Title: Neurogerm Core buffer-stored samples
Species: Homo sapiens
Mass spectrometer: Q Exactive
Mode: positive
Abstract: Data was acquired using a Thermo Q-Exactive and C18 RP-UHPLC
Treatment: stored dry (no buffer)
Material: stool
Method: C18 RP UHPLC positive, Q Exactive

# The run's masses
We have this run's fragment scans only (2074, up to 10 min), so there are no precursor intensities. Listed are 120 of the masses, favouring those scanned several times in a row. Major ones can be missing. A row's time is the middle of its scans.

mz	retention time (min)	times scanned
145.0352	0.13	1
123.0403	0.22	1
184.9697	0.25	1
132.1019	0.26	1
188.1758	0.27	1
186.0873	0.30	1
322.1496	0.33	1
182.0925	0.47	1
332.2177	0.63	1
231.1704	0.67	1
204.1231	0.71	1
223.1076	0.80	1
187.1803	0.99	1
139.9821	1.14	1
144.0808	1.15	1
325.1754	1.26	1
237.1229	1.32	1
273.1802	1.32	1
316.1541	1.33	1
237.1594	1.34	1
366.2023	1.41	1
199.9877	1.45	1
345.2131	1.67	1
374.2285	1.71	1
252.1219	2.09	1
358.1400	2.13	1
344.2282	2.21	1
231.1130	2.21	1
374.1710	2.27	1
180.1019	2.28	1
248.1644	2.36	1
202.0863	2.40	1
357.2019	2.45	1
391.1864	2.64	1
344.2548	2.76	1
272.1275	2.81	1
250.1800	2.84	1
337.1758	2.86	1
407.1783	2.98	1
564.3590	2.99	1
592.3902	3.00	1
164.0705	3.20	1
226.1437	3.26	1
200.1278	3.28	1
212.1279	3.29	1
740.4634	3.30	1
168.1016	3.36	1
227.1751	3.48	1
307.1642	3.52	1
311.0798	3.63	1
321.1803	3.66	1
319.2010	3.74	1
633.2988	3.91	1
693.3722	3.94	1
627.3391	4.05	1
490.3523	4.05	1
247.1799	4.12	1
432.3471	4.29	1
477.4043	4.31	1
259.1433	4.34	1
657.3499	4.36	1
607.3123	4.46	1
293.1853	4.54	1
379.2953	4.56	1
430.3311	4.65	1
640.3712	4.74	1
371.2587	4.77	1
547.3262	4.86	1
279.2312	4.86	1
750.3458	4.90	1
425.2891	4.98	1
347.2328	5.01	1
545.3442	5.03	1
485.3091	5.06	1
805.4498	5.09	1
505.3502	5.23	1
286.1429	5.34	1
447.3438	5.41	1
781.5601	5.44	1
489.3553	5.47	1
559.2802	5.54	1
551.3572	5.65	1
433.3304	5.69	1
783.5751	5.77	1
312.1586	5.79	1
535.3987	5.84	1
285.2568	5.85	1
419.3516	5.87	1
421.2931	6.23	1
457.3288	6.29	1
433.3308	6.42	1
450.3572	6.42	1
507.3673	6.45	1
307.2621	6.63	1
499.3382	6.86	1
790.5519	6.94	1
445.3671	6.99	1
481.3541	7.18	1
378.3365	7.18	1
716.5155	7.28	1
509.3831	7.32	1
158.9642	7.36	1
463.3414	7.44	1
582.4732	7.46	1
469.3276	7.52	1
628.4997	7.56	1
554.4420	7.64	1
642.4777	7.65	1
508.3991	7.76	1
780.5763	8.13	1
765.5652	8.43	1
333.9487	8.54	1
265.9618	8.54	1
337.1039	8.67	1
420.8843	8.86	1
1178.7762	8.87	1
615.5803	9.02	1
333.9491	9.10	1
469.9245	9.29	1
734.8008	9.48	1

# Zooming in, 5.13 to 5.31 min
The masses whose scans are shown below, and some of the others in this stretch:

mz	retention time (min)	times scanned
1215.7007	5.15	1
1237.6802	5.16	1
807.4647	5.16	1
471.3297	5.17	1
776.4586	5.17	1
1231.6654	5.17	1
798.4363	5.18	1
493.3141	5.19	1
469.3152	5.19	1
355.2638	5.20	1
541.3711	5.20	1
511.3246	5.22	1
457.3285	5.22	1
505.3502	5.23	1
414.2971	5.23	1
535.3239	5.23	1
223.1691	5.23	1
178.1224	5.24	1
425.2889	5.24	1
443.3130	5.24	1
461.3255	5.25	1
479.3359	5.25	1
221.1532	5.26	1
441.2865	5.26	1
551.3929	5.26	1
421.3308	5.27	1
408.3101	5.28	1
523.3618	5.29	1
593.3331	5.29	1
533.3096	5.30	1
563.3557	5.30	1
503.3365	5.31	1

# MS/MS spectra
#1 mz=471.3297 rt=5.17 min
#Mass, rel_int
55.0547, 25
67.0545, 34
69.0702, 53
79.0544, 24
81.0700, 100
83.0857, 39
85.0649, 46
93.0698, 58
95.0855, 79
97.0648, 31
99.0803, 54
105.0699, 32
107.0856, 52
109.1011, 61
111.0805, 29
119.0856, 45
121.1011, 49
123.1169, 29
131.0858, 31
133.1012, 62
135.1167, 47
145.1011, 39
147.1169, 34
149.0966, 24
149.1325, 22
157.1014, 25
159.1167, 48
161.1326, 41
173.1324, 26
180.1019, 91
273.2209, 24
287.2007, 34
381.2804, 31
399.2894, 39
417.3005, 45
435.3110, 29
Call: Tentatively CC(C)(C)CC(C)(C)c1ccc(OCCOCCOCCOCCOCCOCCO)cc1 (C26H46O7, [M+H]+). This scan alone may not settle the call.
Peaks: 55.0547 = C4H7+ | 67.0545 = C5H7+ | 69.0702 = C5H9+ | 79.0544 = C6H7+ | 81.0700 = C6H9+ | 83.0857 = C6H11+ | 85.0649 = C5H9O+ | 93.0698 = C7H9+ | 95.0855 = C7H11+ | 97.0648 = C6H9O+ | 99.0803 = C6H11O+ | 105.0699 = C8H9+ | 107.0856 = C8H11+ | 109.1011 = C8H13+ | 111.0805 = C7H11O+ | 119.0856 = C9H11+ | 121.1011 = C9H13+ | 123.1169 = C9H15+ | 131.0858 = C10H11+ | 133.1012 = C10H13+ | 135.1167 = C10H15+ | 145.1011 = C11H13+ | 147.1169 = C11H15+ | 149.0966 = C10H13O+ | 149.1325 = C11H17+ | 157.1014 = C12H13+ | 159.1167 = C12H15+ | 161.1326 = C12H17+ | 173.1324 = C13H17+ | 381.2804 = C26H37O2+ | 399.2894 = C26H39O3+ | 417.3005 = C26H41O4+ | 435.3110 = C26H43O5+
Candidates for C26H46O7 [M+H]+, with the chance of each: CC(C)(C)CC(C)(C)c1ccc(OCCOCCOCCOCCOCCOCCO)cc1: 0.53 | not listed: 0.47

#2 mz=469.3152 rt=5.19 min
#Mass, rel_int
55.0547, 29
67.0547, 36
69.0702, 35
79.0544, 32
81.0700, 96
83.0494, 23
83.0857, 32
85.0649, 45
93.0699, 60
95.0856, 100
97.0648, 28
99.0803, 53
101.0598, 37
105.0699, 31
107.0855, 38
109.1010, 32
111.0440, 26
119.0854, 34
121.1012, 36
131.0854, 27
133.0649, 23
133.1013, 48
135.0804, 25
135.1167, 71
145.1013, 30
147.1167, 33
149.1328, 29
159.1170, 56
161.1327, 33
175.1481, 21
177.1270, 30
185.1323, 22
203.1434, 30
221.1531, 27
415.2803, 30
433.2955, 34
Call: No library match. Ranked ion formulas (unconfirmed): C26H45O7+, score 0.83. Assuming C26H45O7+: fragment formulas: 433.2955 C26H41O5+, 221.1531 C14H21O2+, 203.1434 C14H19O+, 185.1323 C14H17+, 177.1270 C12H17O+, 175.1481 C13H19+, 161.1327 C12H17+, 159.1170 C12H15+, 149.1328 C11H17+, 147.1167 C11H15+, 145.1013 C11H13+, 135.1167 C10H15+, 135.0804 C9H11O+, 133.1013 C10H13+, 133.0649 C9H9O+, 131.0854 C10H11+, 121.1012 C9H13+, 119.0854 C9H11+, 111.0440 C6H7O2+, 109.1010 C8H13+, 107.0855 C8H11+, 105.0699 C8H9+, 101.0598 C5H9O2+, 99.0803 C6H11O+, 97.0648 C6H9O+, 95.0856 C7H11+, 93.0699 C7H9+, 85.0649 C5H9O+, 83.0857 C6H11+, 83.0494 C5H7O+, 81.0700 C6H9+, 79.0544 C6H7+, 69.0702 C5H9+, 67.0547 C5H7+, 55.0547 C4H7+. Losses from the precursor: 2 H2O to 433.2955.

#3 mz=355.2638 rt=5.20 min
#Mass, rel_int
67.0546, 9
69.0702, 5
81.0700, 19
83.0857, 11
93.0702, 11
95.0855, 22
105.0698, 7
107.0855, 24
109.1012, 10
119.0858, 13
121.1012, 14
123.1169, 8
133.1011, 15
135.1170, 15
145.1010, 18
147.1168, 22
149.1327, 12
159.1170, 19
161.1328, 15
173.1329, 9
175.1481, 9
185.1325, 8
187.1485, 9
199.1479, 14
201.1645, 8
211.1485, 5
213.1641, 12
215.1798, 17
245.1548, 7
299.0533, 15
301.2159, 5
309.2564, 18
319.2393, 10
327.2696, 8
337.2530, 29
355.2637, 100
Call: The ion is C24H35O2+. Likely class: Steroids and steroid derivatives.
Peaks: 67.0546 = C5H7+ | 69.0702 = C5H9+ | 81.0700 = C6H9+ | 83.0857 = C6H11+ | 93.0702 = C7H9+ | 95.0855 = C7H11+ | 105.0698 = C8H9+ | 107.0855 = C8H11+ | 109.1012 = C8H13+ | 119.0858 = C9H11+ | 121.1012 = C9H13+ | 123.1169 = C9H15+ | 133.1011 = C10H13+ | 135.1170 = C10H15+ | 145.1010 = C11H13+ | 147.1168 = C11H15+ | 149.1327 = C11H17+ | 159.1170 = C12H15+ | 161.1328 = C12H17+ | 173.1329 = C13H17+ | 175.1481 = C13H19+ | 185.1325 = C14H17+ | 187.1485 = C14H19+ | 199.1479 = C15H19+ | 201.1645 = C15H21+ | 211.1485 = C16H19+ | 213.1641 = C16H21+ | 215.1798 = C16H23+ | 245.1548 = C16H21O2+ | 301.2159 = C20H29O2+ | 309.2564 = C23H33+ | 327.2696 = C23H35O+ | 337.2530 = C24H33O+ | 355.2637 = C24H35O2+ (precursor)

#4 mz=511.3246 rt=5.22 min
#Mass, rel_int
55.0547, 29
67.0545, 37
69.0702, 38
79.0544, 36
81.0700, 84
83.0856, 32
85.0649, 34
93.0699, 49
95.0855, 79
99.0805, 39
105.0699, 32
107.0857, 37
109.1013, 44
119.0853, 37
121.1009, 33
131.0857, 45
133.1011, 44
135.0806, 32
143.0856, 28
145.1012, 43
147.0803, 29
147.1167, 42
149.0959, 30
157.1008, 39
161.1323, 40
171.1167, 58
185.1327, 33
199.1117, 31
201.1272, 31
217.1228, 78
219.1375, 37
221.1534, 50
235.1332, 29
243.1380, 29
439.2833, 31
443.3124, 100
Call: C28H47O8+; most likely C28H46O8 as [M+H]+. No structure assigned.
Peaks: 55.0547 = C4H7+ | 67.0545 = C5H7+ | 69.0702 = C5H9+ | 79.0544 = C6H7+ | 81.0700 = C6H9+ | 83.0856 = C6H11+ | 85.0649 = C5H9O+ | 93.0699 = C7H9+ | 95.0855 = C7H11+ | 99.0805 = C6H11O+ | 105.0699 = C8H9+ | 107.0857 = C8H11+ | 109.1013 = C8H13+ | 119.0853 = C9H11+ | 121.1009 = C9H13+ | 131.0857 = C10H11+ | 133.1011 = C10H13+ | 135.0806 = C9H11O+ | 143.0856 = C11H11+ | 145.1012 = C11H13+ | 147.0803 = C10H11O+ | 147.1167 = C11H15+ | 149.0959 = C10H13O+ | 157.1008 = C12H13+ | 161.1323 = C12H17+ | 171.1167 = C13H15+ | 185.1327 = C14H17+ | 199.1117 = C14H15O+ | 201.1272 = C14H17O+ | 217.1228 = C14H17O2+ | 219.1375 = C14H19O2+ | 221.1534 = C14H21O2+ | 235.1332 = C14H19O3+ | 243.1380 = C16H19O2+ | 439.2833 = C28H39O4+

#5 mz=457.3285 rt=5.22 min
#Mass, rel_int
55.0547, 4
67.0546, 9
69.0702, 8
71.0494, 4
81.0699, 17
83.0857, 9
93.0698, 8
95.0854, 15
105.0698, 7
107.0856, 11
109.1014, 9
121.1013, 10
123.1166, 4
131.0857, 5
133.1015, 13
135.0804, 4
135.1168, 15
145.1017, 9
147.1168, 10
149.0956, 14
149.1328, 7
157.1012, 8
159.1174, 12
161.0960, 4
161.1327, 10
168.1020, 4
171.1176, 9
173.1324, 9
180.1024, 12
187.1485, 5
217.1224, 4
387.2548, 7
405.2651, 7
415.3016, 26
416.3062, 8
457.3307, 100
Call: Ion formula probably C27H46NaO4+. Another ion of the same compound would help confirm this.
Peaks: 55.0547 = C4H7+ | 67.0546 = C5H7+ | 69.0702 = C5H9+ | 71.0494 = C4H7O+ | 81.0699 = C6H9+ | 83.0857 = C6H11+ | 93.0698 = C7H9+ | 95.0854 = C7H11+ | 105.0698 = C8H9+ | 107.0856 = C8H11+ | 109.1014 = C8H13+ | 121.1013 = C9H13+ | 123.1166 = C9H15+ | 131.0857 = C10H11+ | 133.1015 = C10H13+ | 135.0804 = C9H11O+ | 135.1168 = C10H15+ | 145.1017 = C11H13+ | 147.1168 = C11H15+ | 149.0956 = C10H13O+ | 149.1328 = C11H17+ | 157.1012 = C12H13+ | 159.1174 = C12H15+ | 161.0960 = C11H13O+ | 161.1327 = C12H17+ | 171.1176 = C13H15+ | 173.1324 = C13H17+ | 187.1485 = C14H19+ | 217.1224 = C14H17O2+ | 457.3307 = C27H46NaO4+ (precursor)

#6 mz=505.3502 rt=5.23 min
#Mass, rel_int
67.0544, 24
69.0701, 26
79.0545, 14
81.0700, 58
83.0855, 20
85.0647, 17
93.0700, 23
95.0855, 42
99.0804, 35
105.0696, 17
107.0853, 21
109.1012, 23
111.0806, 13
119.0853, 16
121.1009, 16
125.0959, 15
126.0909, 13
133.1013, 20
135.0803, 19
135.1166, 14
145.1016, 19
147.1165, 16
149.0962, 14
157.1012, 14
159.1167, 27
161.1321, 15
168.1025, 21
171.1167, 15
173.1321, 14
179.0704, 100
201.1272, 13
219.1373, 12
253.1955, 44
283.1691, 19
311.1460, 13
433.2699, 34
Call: Ion formula probably C30H49O6+. This scan alone may not settle the call.
Peaks: 67.0544 = C5H7+ | 69.0701 = C5H9+ | 79.0545 = C6H7+ | 81.0700 = C6H9+ | 83.0855 = C6H11+ | 85.0647 = C5H9O+ | 93.0700 = C7H9+ | 95.0855 = C7H11+ | 99.0804 = C6H11O+ | 105.0696 = C8H9+ | 107.0853 = C8H11+ | 109.1012 = C8H13+ | 111.0806 = C7H11O+ | 119.0853 = C9H11+ | 121.1009 = C9H13+ | 125.0959 = C8H13O+ | 133.1013 = C10H13+ | 135.0803 = C9H11O+ | 135.1166 = C10H15+ | 145.1016 = C11H13+ | 147.1165 = C11H15+ | 149.0962 = C10H13O+ | 157.1012 = C12H13+ | 159.1167 = C12H15+ | 161.1321 = C12H17+ | 171.1167 = C13H15+ | 173.1321 = C13H17+ | 179.0704 = C10H11O3+ | 201.1272 = C14H17O+ | 219.1373 = C14H19O2+ | 253.1955 = C19H25+

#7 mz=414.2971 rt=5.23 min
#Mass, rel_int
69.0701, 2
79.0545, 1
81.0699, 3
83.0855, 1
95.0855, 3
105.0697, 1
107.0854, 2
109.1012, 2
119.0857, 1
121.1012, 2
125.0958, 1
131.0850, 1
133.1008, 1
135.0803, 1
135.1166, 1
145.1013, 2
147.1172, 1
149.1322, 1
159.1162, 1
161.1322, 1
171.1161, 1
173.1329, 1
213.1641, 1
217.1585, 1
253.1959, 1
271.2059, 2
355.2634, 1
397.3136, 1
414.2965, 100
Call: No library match. Ranked ion formulas (unconfirmed): C19H45NO6P+, score 0.37. Small ions: 173.1329 C13H17+, 171.1161 C13H15+, 161.1322 C12H17+, 159.1162 C12H15+, 149.1322 C11H17+, 147.1172 C11H15+, 145.1013 C11H13+, 135.1166 C10H15+, 133.1008 C10H13+, 131.0850 C10H11+, 121.1012 C9H13+, 119.0857 C9H11+, 109.1012 C8H13+, 107.0854 C8H11+, 105.0697 C8H9+, 95.0855 C7H11+, 83.0855 C6H11+, 81.0699 C6H9+, 79.0545 C6H7+, 69.0701 C5H9+.

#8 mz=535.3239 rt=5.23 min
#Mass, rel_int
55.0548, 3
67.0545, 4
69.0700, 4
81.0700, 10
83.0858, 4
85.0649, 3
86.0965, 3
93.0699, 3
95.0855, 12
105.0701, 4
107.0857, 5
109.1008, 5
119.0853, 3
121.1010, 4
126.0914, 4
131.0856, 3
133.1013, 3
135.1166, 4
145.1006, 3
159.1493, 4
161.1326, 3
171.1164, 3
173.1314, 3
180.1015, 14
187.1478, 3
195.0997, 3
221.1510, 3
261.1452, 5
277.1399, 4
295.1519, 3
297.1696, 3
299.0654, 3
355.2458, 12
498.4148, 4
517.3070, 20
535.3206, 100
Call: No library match. No confident formula. Small ions: 171.1164 C13H15+, 161.1326 C12H17+, 159.1493 C8H19N2O+, 145.1006 C11H13+, 135.1166 C10H15+, 133.1013 C10H13+, 131.0856 C10H11+, 126.0914 C7H12NO+, 121.1010 C9H13+, 119.0853 C9H11+, 109.1008 C8H13+, 107.0857 C8H11+, 105.0701 C8H9+, 95.0855 C7H11+, 93.0699 C7H9+, 86.0965 C5H12N+, 85.0649 C5H9O+, 83.0858 C6H11+, 81.0700 C6H9+, 69.0700 C5H9+, 67.0545 C5H7+, 55.0548 C4H7+. Commonly read as 86.0965 (leucine or isoleucine immonium), though other structures fit.

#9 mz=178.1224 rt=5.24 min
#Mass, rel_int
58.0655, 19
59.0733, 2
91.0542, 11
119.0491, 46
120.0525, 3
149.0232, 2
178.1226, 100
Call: The ion is C11H16NO+. Likely class: Benzene and substituted derivatives.
Peaks: 58.0655 = C3H8N+ | 91.0542 = C7H7+ | 119.0491 = C8H7O+ | 178.1226 = C11H16NO+ (precursor)
Candidates for C11H16NO [M]+, with the chance of each: (3-formylphenyl)methyl-trimethylazanium, C[N+](C)(C)Cc1cccc(C=O)c1: 0.34 | (2-formylphenyl)methyl-trimethylazanium, C[N+](C)(C)Cc1ccccc1C=O: 0.27 | trimethyl(phenacyl)azanium, C[N+](C)(C)CC(=O)c1ccccc1: 0.16 | (4-formylphenyl)methyl-trimethylazanium, C[N+](C)(C)Cc1ccc(C=O)cc1: 0.04 | not listed: 0.19

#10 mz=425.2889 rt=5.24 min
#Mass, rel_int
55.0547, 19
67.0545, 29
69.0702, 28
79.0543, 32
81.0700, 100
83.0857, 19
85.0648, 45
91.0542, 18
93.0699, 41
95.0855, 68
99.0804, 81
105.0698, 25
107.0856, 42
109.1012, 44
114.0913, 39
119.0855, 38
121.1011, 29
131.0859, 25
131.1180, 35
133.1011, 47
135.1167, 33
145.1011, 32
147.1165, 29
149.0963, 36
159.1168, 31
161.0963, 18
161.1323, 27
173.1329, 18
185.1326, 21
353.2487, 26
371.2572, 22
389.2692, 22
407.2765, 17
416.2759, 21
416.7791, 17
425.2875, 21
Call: C24H41O6+; most likely C24H40O6 as [M+H]+. No structure assigned.
Peaks: 55.0547 = C4H7+ | 67.0545 = C5H7+ | 69.0702 = C5H9+ | 79.0543 = C6H7+ | 81.0700 = C6H9+ | 83.0857 = C6H11+ | 85.0648 = C5H9O+ | 91.0542 = C7H7+ | 93.0699 = C7H9+ | 95.0855 = C7H11+ | 99.0804 = C6H11O+ | 105.0698 = C8H9+ | 107.0856 = C8H11+ | 109.1012 = C8H13+ | 119.0855 = C9H11+ | 121.1011 = C9H13+ | 131.0859 = C10H11+ | 133.1011 = C10H13+ | 135.1167 = C10H15+ | 145.1011 = C11H13+ | 147.1165 = C11H15+ | 149.0963 = C10H13O+ | 159.1168 = C12H15+ | 161.0963 = C11H13O+ | 161.1323 = C12H17+ | 173.1329 = C13H17+ | 185.1326 = C14H17+ | 353.2487 = C24H33O2+ | 371.2572 = C24H35O3+ | 389.2692 = C24H37O4+ | 425.2875 = C24H41O6+ (precursor)
Candidates for C24H40O6 [M+H]+, with the chance of each: muqubilone, CC(=O)CCCC(C)(C)C(=O)CCC(C)=CCCC1(C)CCC(C(C)C(=O)O)OO1: 0.23 | CCC1C(CCCCCCC2(C)CC(C)(CC(=O)O)OO2)C2C(O)C(O)C=C(C)C12: 0.04 | not listed: 0.73

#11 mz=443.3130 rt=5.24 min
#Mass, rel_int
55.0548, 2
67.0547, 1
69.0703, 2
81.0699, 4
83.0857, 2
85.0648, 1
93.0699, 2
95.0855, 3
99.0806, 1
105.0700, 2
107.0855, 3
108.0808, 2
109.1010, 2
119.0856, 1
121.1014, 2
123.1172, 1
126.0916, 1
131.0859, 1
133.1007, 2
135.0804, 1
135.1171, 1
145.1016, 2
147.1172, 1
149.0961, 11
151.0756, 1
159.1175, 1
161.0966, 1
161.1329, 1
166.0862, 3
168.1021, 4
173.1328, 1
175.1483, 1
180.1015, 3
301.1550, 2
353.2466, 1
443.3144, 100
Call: The ion is C26H44NaO4+. Another ion of the same compound would help confirm this.
Peaks: 55.0548 = C4H7+ | 67.0547 = C5H7+ | 69.0703 = C5H9+ | 81.0699 = C6H9+ | 83.0857 = C6H11+ | 85.0648 = C5H9O+ | 93.0699 = C7H9+ | 95.0855 = C7H11+ | 99.0806 = C6H11O+ | 105.0700 = C8H9+ | 107.0855 = C8H11+ | 109.1010 = C8H13+ | 119.0856 = C9H11+ | 121.1014 = C9H13+ | 123.1172 = C9H15+ | 131.0859 = C10H11+ | 133.1007 = C10H13+ | 135.0804 = C9H11O+ | 135.1171 = C10H15+ | 145.1016 = C11H13+ | 147.1172 = C11H15+ | 149.0961 = C10H13O+ | 151.0756 = C9H11O2+ | 159.1175 = C12H15+ | 161.0966 = C11H13O+ | 161.1329 = C12H17+ | 173.1328 = C13H17+ | 175.1483 = C13H19+ | 443.3144 = C26H44NaO4+ (precursor)

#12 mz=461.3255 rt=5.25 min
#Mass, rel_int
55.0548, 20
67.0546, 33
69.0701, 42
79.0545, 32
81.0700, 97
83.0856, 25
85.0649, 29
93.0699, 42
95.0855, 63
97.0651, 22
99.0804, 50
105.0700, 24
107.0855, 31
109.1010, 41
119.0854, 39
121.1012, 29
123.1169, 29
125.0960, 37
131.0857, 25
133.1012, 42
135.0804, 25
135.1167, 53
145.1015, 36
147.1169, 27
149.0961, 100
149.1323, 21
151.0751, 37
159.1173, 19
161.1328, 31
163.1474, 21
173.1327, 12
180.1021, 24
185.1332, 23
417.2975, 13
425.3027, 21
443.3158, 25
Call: The ion is C28H45O5+.
Peaks: 55.0548 = C4H7+ | 67.0546 = C5H7+ | 69.0701 = C5H9+ | 79.0545 = C6H7+ | 81.0700 = C6H9+ | 83.0856 = C6H11+ | 85.0649 = C5H9O+ | 93.0699 = C7H9+ | 95.0855 = C7H11+ | 97.0651 = C6H9O+ | 99.0804 = C6H11O+ | 105.0700 = C8H9+ | 107.0855 = C8H11+ | 109.1010 = C8H13+ | 119.0854 = C9H11+ | 121.1012 = C9H13+ | 123.1169 = C9H15+ | 125.0960 = C8H13O+ | 131.0857 = C10H11+ | 133.1012 = C10H13+ | 135.0804 = C9H11O+ | 135.1167 = C10H15+ | 145.1015 = C11H13+ | 147.1169 = C11H15+ | 149.0961 = C10H13O+ | 149.1323 = C11H17+ | 151.0751 = C9H11O2+ | 159.1173 = C12H15+ | 161.1328 = C12H17+ | 163.1474 = C12H19+ | 173.1327 = C13H17+ | 185.1332 = C14H17+ | 443.3158 = C28H43O4+

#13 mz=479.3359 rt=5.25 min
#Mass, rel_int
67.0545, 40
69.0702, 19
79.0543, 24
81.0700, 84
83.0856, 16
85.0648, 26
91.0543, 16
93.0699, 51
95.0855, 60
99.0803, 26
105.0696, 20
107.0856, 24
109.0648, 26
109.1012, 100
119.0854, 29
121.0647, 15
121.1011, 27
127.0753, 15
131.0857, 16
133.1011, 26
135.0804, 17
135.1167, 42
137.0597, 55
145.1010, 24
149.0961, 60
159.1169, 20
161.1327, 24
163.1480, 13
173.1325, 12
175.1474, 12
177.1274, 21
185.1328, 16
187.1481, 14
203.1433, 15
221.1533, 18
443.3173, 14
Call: C28H47O6+; most likely C28H46O6 as [M+H]+. No structure assigned.
Peaks: 67.0545 = C5H7+ | 69.0702 = C5H9+ | 79.0543 = C6H7+ | 81.0700 = C6H9+ | 83.0856 = C6H11+ | 85.0648 = C5H9O+ | 91.0543 = C7H7+ | 93.0699 = C7H9+ | 95.0855 = C7H11+ | 99.0803 = C6H11O+ | 105.0696 = C8H9+ | 107.0856 = C8H11+ | 109.0648 = C7H9O+ | 109.1012 = C8H13+ | 119.0854 = C9H11+ | 121.0647 = C8H9O+ | 121.1011 = C9H13+ | 127.0753 = C7H11O2+ | 131.0857 = C10H11+ | 133.1011 = C10H13+ | 135.0804 = C9H11O+ | 135.1167 = C10H15+ | 137.0597 = C8H9O2+ | 145.1010 = C11H13+ | 149.0961 = C10H13O+ | 159.1169 = C12H15+ | 161.1327 = C12H17+ | 163.1480 = C12H19+ | 173.1325 = C13H17+ | 175.1474 = C13H19+ | 177.1274 = C12H17O+ | 185.1328 = C14H17+ | 187.1481 = C14H19+ | 203.1433 = C14H19O+ | 221.1533 = C14H21O2+ | 443.3173 = C28H43O4+

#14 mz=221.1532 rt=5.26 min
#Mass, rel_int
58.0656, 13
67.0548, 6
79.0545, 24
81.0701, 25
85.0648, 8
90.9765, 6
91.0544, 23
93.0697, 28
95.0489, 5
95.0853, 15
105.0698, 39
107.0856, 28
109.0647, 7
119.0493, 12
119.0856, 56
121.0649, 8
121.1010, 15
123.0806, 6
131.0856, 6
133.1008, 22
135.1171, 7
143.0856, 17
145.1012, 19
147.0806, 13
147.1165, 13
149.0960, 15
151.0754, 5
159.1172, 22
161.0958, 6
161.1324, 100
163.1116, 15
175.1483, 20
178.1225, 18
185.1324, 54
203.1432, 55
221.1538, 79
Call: C14H21O2+; most likely C14H20O2 as [M+H]+. No structure assigned.
Peaks: 67.0548 = C5H7+ | 79.0545 = C6H7+ | 81.0701 = C6H9+ | 85.0648 = C5H9O+ | 91.0544 = C7H7+ | 93.0697 = C7H9+ | 95.0489 = C6H7O+ | 95.0853 = C7H11+ | 105.0698 = C8H9+ | 107.0856 = C8H11+ | 109.0647 = C7H9O+ | 119.0493 = C8H7O+ | 119.0856 = C9H11+ | 121.0649 = C8H9O+ | 121.1010 = C9H13+ | 123.0806 = C8H11O+ | 131.0856 = C10H11+ | 133.1008 = C10H13+ | 135.1171 = C10H15+ | 143.0856 = C11H11+ | 145.1012 = C11H13+ | 147.0806 = C10H11O+ | 147.1165 = C11H15+ | 149.0960 = C10H13O+ | 151.0754 = C9H11O2+ | 159.1172 = C12H15+ | 161.0958 = C11H13O+ | 161.1324 = C12H17+ | 163.1116 = C11H15O+ | 175.1483 = C13H19+ | 185.1324 = C14H17+ | 203.1432 = C14H19O+ | 221.1538 = C14H21O2+ (precursor)

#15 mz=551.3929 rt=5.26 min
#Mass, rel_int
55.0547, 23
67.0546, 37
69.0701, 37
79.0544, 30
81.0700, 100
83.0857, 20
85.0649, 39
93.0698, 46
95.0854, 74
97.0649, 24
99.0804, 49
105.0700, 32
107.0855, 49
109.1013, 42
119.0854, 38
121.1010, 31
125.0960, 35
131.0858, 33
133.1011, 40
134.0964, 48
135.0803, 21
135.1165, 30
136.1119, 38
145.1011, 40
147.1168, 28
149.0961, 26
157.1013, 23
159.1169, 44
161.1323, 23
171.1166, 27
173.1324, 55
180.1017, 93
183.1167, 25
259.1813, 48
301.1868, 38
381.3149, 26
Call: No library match. No confident formula. Small ions: 173.1324 C13H17+, 171.1166 C13H15+, 161.1323 C12H17+, 159.1169 C12H15+, 157.1013 C12H13+, 149.0961 C10H13O+, 147.1168 C11H15+, 145.1011 C11H13+, 136.1119 C9H14N+, 135.1165 C10H15+, 134.0964 C9H12N+, 133.1011 C10H13+, 131.0858 C10H11+, 121.1010 C9H13+, 119.0854 C9H11+, 109.1013 C8H13+, 107.0855 C8H11+, 105.0700 C8H9+, 99.0804 C6H11O+, 97.0649 C6H9O+, 95.0854 C7H11+, 93.0698 C7H9+, 85.0649 C5H9O+, 83.0857 C6H11+, 81.0700 C6H9+, 79.0544 C6H7+, 69.0701 C5H9+, 67.0546 C5H7+, 55.0547 C4H7+.

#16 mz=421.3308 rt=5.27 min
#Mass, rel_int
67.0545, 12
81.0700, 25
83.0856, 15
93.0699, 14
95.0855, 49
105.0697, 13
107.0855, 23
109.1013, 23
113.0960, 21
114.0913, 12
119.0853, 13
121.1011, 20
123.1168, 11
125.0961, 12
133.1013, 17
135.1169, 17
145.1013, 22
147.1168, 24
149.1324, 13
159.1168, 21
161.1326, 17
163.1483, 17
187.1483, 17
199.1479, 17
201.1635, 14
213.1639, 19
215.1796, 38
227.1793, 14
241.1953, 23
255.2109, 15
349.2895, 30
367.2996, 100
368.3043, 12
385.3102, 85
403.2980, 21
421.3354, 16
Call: The ion is C26H45O4+. Likely class: Steroids and steroid derivatives.
Peaks: 67.0545 = C5H7+ | 81.0700 = C6H9+ | 83.0856 = C6H11+ | 93.0699 = C7H9+ | 95.0855 = C7H11+ | 105.0697 = C8H9+ | 107.0855 = C8H11+ | 109.1013 = C8H13+ | 113.0960 = C7H13O+ | 119.0853 = C9H11+ | 121.1011 = C9H13+ | 123.1168 = C9H15+ | 125.0961 = C8H13O+ | 133.1013 = C10H13+ | 135.1169 = C10H15+ | 145.1013 = C11H13+ | 147.1168 = C11H15+ | 149.1324 = C11H17+ | 159.1168 = C12H15+ | 161.1326 = C12H17+ | 163.1483 = C12H19+ | 187.1483 = C14H19+ | 199.1479 = C15H19+ | 201.1635 = C15H21+ | 213.1639 = C16H21+ | 215.1796 = C16H23+ | 227.1793 = C17H23+ | 349.2895 = C26H37+ | 367.2996 = C26H39O+ | 385.3102 = C26H41O2+ | 421.3354 = C26H45O4+ (precursor)

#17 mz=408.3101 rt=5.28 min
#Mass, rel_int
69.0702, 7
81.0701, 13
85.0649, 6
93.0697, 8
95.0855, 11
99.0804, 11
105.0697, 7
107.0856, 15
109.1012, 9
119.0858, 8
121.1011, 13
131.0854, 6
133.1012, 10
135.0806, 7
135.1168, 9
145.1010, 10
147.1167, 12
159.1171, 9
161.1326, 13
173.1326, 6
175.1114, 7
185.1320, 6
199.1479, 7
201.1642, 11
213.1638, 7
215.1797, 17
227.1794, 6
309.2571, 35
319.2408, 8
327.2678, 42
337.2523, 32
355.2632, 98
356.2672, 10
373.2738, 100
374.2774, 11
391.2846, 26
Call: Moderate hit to 12-Ketolithocholic acid, CC(CCC(=O)O)C1CCC2C3CCC4CC(O)CCC4(C)C3CC(=O)C12C; C24H38O4 as [M+NH4]+. The formula is firmer than the structure. Belongs to Lipids and lipid-like molecules / Steroids and steroid derivatives.
Peaks: 69.0702 = C5H9+ | 81.0701 = C6H9+ | 85.0649 = C5H9O+ | 93.0697 = C7H9+ | 95.0855 = C7H11+ | 105.0697 = C8H9+ | 107.0856 = C8H11+ | 109.1012 = C8H13+ | 119.0858 = C9H11+ | 121.1011 = C9H13+ | 131.0854 = C10H11+ | 133.1012 = C10H13+ | 135.1168 = C10H15+ | 145.1010 = C11H13+ | 147.1167 = C11H15+ | 159.1171 = C12H15+ | 161.1326 = C12H17+ | 173.1326 = C13H17+ | 185.1320 = C14H17+ | 199.1479 = C15H19+ | 201.1642 = C15H21+ | 213.1638 = C16H21+ | 215.1797 = C16H23+ | 309.2571 = C23H33+ | 337.2523 = C24H33O+ | 355.2632 = C24H35O2+ | 373.2738 = C24H37O3+ | 391.2846 = C24H39O4+

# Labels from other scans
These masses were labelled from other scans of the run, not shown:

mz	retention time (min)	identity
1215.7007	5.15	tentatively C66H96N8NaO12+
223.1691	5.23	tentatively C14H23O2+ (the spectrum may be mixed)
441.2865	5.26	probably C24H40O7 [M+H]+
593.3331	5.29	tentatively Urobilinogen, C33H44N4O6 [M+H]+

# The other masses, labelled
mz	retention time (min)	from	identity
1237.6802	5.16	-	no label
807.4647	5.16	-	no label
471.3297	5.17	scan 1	tentatively CC(C)(C)CC(C)(C)c1ccc(OCCOCCOCCOCCOCCOCCO)cc1, C26H46O7 [M+H]+, usually a lab contaminant
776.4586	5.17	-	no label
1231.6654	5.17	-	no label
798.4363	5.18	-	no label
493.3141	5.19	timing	probably [M+H-H2O]+ of the molecule that gives 511.3246 (C28H46O8)
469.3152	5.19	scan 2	no label
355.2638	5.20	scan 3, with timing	probably [M+H-2H2O]+ of the molecule that gives 408.3101 (tentatively 12-Ketolithocholic acid or an isomer)
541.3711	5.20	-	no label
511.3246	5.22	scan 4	probably C28H46O8 [M+H]+
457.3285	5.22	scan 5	tentatively C27H46NaO4+
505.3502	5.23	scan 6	tentatively C30H49O6+
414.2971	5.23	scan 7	no label
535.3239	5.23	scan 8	no label
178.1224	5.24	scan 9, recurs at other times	C11H16NO+ (perhaps background, or a peak's tail)
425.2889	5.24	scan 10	probably C24H40O6 [M+H]+
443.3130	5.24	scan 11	probably C26H44NaO4+
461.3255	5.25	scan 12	C28H45O5+
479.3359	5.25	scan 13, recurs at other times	probably C28H46O6 [M+H]+ (perhaps background, or a peak's tail)
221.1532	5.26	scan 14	probably C14H20O2 [M+H]+
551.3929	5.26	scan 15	no label
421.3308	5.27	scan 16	C26H45O4+
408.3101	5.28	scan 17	tentatively 12-Ketolithocholic acid or an isomer, C24H38O4 [M+NH4]+
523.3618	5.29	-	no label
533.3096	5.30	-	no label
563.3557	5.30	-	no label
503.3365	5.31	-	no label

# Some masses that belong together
- At 5.22 min, 2 masses probably come from one molecule, C28H46O8: 511.3246 [M+H]+ and 493.3141 [M+H-H2O]+.
- At 5.28 min, 2 masses probably come from one molecule, tentatively 12-Ketolithocholic acid or an isomer (C24H38O4): 408.3101 [M+NH4]+ and 355.2638 [M+H-2H2O]+.